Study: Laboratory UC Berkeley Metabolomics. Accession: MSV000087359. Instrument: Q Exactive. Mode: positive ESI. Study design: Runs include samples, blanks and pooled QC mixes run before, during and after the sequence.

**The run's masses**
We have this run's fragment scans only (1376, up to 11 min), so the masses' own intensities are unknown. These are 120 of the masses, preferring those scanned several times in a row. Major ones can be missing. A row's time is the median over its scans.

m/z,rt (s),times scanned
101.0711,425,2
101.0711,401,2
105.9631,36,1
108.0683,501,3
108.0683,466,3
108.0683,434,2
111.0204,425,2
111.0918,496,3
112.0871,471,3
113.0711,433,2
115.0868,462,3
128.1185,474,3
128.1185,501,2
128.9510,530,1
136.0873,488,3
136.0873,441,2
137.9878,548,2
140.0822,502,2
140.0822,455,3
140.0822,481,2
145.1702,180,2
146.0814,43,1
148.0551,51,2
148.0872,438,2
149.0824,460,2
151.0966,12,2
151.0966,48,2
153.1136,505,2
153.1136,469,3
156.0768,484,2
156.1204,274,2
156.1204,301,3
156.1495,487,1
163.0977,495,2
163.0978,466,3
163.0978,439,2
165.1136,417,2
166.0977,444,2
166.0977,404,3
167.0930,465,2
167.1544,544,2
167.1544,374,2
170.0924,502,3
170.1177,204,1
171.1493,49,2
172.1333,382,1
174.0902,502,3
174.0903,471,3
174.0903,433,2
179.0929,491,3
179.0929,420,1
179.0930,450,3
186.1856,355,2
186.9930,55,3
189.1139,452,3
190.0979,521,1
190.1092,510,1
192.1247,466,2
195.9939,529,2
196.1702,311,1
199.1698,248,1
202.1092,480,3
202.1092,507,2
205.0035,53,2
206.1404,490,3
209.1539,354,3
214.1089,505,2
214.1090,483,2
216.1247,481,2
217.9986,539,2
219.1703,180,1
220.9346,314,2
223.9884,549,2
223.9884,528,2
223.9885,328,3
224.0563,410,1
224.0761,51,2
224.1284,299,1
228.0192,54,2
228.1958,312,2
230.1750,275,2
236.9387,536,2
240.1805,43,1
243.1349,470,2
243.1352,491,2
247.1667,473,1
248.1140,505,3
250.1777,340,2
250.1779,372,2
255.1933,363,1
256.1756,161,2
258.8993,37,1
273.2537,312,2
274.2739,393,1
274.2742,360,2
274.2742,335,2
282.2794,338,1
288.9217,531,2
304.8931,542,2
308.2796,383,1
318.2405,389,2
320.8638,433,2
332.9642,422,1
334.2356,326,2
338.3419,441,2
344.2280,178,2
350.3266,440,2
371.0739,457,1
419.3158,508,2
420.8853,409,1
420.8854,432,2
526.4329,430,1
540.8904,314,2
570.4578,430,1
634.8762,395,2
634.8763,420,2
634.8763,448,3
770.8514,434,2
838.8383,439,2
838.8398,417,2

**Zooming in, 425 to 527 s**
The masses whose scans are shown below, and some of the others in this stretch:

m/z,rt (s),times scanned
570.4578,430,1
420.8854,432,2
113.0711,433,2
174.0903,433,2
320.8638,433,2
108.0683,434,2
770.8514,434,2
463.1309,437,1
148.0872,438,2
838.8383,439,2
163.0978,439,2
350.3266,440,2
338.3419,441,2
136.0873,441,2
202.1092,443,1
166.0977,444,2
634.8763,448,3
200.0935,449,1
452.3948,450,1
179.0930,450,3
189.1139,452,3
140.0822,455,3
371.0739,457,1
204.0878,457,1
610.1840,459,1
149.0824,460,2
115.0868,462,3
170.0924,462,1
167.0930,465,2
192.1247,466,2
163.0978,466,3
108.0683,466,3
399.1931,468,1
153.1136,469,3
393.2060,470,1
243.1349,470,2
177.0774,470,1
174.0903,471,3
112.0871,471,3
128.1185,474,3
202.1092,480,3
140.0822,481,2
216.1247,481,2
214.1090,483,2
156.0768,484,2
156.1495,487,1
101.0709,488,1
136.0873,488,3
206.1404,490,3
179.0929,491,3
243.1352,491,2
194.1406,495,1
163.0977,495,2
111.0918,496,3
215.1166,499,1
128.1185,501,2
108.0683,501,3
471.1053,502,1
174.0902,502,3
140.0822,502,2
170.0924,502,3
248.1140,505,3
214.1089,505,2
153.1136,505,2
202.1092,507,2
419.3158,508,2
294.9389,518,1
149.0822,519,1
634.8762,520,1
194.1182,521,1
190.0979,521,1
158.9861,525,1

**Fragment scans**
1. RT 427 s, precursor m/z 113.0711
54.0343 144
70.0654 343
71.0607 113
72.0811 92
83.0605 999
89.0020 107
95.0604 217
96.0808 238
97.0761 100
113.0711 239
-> Likely formula C5H8N2O ([M+H]+, ion C5H9N2O+). Estimated probability 0.77.
Annotated peaks:
113.0711 precursor
95.0604 C5H7N2+
83.0605 C4H7N2+
71.0607 C3H7N2+
70.0654 C4H8N+
54.0343 C3H4N+

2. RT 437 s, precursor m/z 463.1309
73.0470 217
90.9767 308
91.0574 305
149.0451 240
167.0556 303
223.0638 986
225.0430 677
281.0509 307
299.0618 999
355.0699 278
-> Not annotated.

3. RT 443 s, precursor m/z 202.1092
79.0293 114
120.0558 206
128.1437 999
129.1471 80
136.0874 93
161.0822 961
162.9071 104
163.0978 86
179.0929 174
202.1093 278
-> Ion formula C10H12N5+; adduct and structure open. Estimated probability 0.98.
Annotated peaks:
202.1093 precursor
163.0978 C8H11N4+
161.0822 C8H9N4+
136.0874 C7H10N3+
120.0558 C6H6N3+
79.0293 C4H3N2+

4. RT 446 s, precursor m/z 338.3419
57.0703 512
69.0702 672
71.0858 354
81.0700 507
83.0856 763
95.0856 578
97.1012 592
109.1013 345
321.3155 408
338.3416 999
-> Likely formula C22H43NO ([M+H]+, ion C22H44NO+). Estimated probability 0.93.
Annotated peaks:
338.3416 precursor
321.3155 C22H41O+
109.1013 C8H13+
97.1012 C7H13+
95.0856 C7H11+
83.0856 C6H11+
81.0700 C6H9+
71.0858 C5H11+
69.0702 C5H9+
57.0703 C4H9+

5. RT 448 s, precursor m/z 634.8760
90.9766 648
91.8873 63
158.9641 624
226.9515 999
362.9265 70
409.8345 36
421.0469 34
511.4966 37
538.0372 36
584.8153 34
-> Reads as salt cluster ion. Estimated probability 0.80.

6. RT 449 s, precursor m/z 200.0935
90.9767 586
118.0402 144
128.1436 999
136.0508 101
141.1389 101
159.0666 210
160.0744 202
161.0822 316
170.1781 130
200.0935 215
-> Ion formula probably C10H10N5+. This spectrum alone may not be enough to confirm it. Some main peaks are unassigned, so the spectrum may be mixed.

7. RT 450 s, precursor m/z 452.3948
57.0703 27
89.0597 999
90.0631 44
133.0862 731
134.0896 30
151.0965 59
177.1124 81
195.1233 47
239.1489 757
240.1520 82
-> Likely CCCCCCCCCCCCCCOCCOCCOCCOCCOCCO or a close isomer (C24H50O6, [M+NH4]+). Estimated probability 0.75.
Annotated peaks:
239.1489 C10H23O6+
195.1233 C8H19O5+
151.0965 C6H15O4+

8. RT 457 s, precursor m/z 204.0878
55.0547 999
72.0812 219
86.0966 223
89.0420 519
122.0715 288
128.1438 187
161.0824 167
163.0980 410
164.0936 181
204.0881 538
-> Ion formula C9H18NS2+; adduct and structure open. A better scan would help confirm this.

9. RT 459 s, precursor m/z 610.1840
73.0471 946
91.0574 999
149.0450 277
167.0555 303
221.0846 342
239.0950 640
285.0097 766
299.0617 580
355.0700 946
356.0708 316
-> Reads as siloxane background ion. Estimated probability 0.95.

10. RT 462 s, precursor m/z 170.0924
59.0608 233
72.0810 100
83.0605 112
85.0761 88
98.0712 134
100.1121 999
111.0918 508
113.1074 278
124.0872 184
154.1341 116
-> Likely formula C7H11N3O2 ([M+H]+, ion C7H12N3O2+). Some main peaks are unassigned, so the spectrum may be mixed.

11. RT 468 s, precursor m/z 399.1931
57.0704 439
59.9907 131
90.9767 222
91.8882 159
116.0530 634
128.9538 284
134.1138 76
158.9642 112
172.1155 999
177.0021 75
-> Fragments with one fitting formula: 57.0704 C4H9+.

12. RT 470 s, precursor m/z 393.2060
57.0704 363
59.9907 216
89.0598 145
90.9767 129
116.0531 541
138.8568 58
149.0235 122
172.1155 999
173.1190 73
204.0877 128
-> Likely formula C18H36N2OS3 ([M+H]+, ion C18H37N2OS3+). Estimated probability 0.86.
Structure candidates for C18H36N2OS3 [M+H]+, most likely first:
CCCCN(CCCC)C(=O)SSC(=S)N(CCCC)CCCC (in silico) 0.16
CCCCN(CCCC)C(=S)S(=O)C(=S)N(CCCC)CCCC (in silico) 0.03
something else 0.81
Annotated peaks:
204.0877 C9H18NS2+
172.1155 C9H18NS+
116.0531 C5H10NS+
59.9907 CH2NS+
57.0704 C4H9+

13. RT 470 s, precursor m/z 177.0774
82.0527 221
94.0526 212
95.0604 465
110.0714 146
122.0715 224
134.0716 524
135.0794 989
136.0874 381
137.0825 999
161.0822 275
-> Ion formula probably C8H9N4O+. Estimated probability 0.85.
Annotated peaks:
135.0794 C7H9N3+•
134.0716 C7H8N3+
122.0715 C6H8N3+
110.0714 C5H8N3+
95.0604 C5H7N2+
94.0526 C5H6N2+•

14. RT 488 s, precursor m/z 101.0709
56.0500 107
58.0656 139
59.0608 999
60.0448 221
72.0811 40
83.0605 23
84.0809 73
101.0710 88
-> Likely formula C4H8N2O ([M+H]+, ion C4H9N2O+). Estimated probability 0.81.
Annotated peaks:
101.0710 precursor
60.0448 C2H6NO+
59.0608 C2H7N2+
58.0656 C3H8N+
56.0500 C3H6N+

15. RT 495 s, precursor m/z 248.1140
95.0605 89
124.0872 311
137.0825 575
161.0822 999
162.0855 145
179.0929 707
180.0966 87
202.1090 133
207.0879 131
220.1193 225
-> Ion formula probably C11H14N5O2+. Estimated probability 0.61.
Annotated peaks:
220.1193 C10H14N5O+
207.0879 C9H11N4O2+
202.1090 C10H12N5+
179.0929 C8H11N4O+
161.0822 C8H9N4+
137.0825 C6H9N4+
124.0872 C6H10N3+
95.0605 C5H7N2+

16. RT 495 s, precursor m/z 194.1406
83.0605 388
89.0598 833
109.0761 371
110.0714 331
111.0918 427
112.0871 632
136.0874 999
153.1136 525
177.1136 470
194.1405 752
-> Ion formula C9H16N5+; adduct and structure open. A better scan would help confirm this. Estimated probability 0.93.
Annotated peaks:
194.1405 precursor
153.1136 C7H13N4+
136.0874 C7H10N3+
112.0871 C5H10N3+
111.0918 C6H11N2+
110.0714 C5H8N3+
109.0761 C6H9N2+
83.0605 C4H7N2+

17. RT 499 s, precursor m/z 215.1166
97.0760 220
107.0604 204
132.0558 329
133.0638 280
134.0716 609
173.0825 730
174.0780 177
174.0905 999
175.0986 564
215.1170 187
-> Fragments with one fitting formula: 107.0604 C6H7N2+, 97.0760 C5H9N2+.

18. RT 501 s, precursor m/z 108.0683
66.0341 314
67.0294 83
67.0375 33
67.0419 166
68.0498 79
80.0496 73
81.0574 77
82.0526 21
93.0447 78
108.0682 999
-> Precursor loses HCN to 81.0574. Fragments with one fitting formula: 93.0447 C5H5N2+, 80.0496 C5H6N+, 68.0498 C4H6N+, 67.0294 C3H3N2+, 66.0341 C4H4N+.

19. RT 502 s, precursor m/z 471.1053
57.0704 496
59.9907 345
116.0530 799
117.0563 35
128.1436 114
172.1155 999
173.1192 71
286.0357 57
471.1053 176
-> Reads as aluminium adduct ion (AlC17H25O12Na+). Estimated probability 0.61.

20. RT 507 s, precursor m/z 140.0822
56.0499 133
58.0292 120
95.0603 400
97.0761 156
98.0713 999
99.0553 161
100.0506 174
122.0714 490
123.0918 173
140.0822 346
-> Likely formula C6H9N3O ([M+H]+, ion C6H10N3O+). Estimated probability 0.84.
Annotated peaks:
140.0822 precursor
122.0714 C6H8N3+
100.0506 C3H6N3O+
99.0553 C4H7N2O+
98.0713 C4H8N3+
97.0761 C5H9N2+
95.0603 C5H7N2+
58.0292 C2H4NO+
56.0499 C3H6N+

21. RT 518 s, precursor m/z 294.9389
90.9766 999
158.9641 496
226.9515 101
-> Reads as salt cluster ion. Estimated probability 0.80.

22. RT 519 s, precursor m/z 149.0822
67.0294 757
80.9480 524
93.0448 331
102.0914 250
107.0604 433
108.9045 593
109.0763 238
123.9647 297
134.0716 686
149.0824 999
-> Ion formula probably C7H9N4+.

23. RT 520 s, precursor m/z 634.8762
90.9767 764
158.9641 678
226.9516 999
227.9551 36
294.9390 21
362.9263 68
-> Reads as salt cluster ion. Estimated probability 0.80.

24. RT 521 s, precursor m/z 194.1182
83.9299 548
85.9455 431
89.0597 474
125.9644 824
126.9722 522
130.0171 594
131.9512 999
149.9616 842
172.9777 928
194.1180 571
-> Reads as inorganic or metal-containing ion. Estimated probability 0.80.

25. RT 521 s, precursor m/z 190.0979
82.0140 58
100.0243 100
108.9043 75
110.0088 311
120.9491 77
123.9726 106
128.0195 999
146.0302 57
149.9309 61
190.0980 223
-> Ion formula probably C10H12N3O+. This spectrum alone may not be enough to confirm it. Some main peaks are unassigned, so the spectrum may be mixed.

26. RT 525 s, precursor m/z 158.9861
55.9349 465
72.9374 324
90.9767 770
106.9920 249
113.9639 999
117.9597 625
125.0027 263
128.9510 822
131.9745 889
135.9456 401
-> Reads as inorganic or metal-containing ion. Estimated probability 0.80.

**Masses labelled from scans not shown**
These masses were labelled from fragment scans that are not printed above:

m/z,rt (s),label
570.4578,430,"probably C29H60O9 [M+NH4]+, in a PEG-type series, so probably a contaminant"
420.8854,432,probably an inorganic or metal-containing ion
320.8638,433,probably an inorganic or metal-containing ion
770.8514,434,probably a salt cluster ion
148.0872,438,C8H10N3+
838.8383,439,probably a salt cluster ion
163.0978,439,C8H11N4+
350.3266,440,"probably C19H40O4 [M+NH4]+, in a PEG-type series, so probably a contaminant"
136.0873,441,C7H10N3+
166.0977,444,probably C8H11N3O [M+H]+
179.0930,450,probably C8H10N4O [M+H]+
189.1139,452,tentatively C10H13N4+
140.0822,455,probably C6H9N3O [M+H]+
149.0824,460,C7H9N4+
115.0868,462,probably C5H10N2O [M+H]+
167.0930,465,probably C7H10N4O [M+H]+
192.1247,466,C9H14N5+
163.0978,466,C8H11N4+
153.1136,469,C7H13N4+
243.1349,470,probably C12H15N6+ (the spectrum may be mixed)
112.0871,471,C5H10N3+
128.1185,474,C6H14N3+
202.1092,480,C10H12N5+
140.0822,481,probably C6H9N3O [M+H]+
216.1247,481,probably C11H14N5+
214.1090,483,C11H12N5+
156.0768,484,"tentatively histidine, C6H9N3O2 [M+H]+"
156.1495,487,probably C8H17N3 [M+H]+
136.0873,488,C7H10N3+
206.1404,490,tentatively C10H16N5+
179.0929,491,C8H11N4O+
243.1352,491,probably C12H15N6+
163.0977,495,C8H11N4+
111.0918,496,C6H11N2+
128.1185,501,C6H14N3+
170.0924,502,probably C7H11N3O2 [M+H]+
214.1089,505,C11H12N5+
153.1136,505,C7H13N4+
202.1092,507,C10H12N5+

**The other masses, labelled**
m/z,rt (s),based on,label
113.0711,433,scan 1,probably C5H8N2O [M+H]+
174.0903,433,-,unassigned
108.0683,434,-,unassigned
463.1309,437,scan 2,unassigned
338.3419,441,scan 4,probably C22H43NO [M+H]+
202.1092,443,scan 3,C10H12N5+
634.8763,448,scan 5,probably a salt cluster ion
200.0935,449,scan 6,tentatively C10H10N5+ (the spectrum may be mixed)
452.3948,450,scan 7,"likely CCCCCCCCCCCCCCOCCOCCOCCOCCOCCO or an isomer, C24H50O6 [M+NH4]+, usually a lab contaminant"
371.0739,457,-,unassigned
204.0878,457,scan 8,probably C9H18NS2+
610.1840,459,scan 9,probably a siloxane background ion
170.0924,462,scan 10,probably C7H11N3O2 [M+H]+ (the spectrum may be mixed)
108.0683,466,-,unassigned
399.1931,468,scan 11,unassigned
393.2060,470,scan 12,probably C18H36N2OS3 [M+H]+
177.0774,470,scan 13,tentatively C8H9N4O+
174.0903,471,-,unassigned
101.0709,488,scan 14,probably C4H8N2O [M+H]+
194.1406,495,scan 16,probably C9H16N5+
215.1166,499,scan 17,unassigned
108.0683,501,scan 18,unassigned
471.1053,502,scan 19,probably an aluminium adduct ion
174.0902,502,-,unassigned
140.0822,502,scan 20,probably C6H9N3O [M+H]+
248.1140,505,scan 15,tentatively C11H14N5O2+
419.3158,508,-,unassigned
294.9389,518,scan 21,probably a salt cluster ion
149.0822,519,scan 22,tentatively C7H9N4+
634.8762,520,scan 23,probably a salt cluster ion
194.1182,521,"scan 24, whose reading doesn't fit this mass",unassigned
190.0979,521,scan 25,tentatively C10H12N3O+ (the spectrum may be mixed)
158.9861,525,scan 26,probably an inorganic or metal-containing ion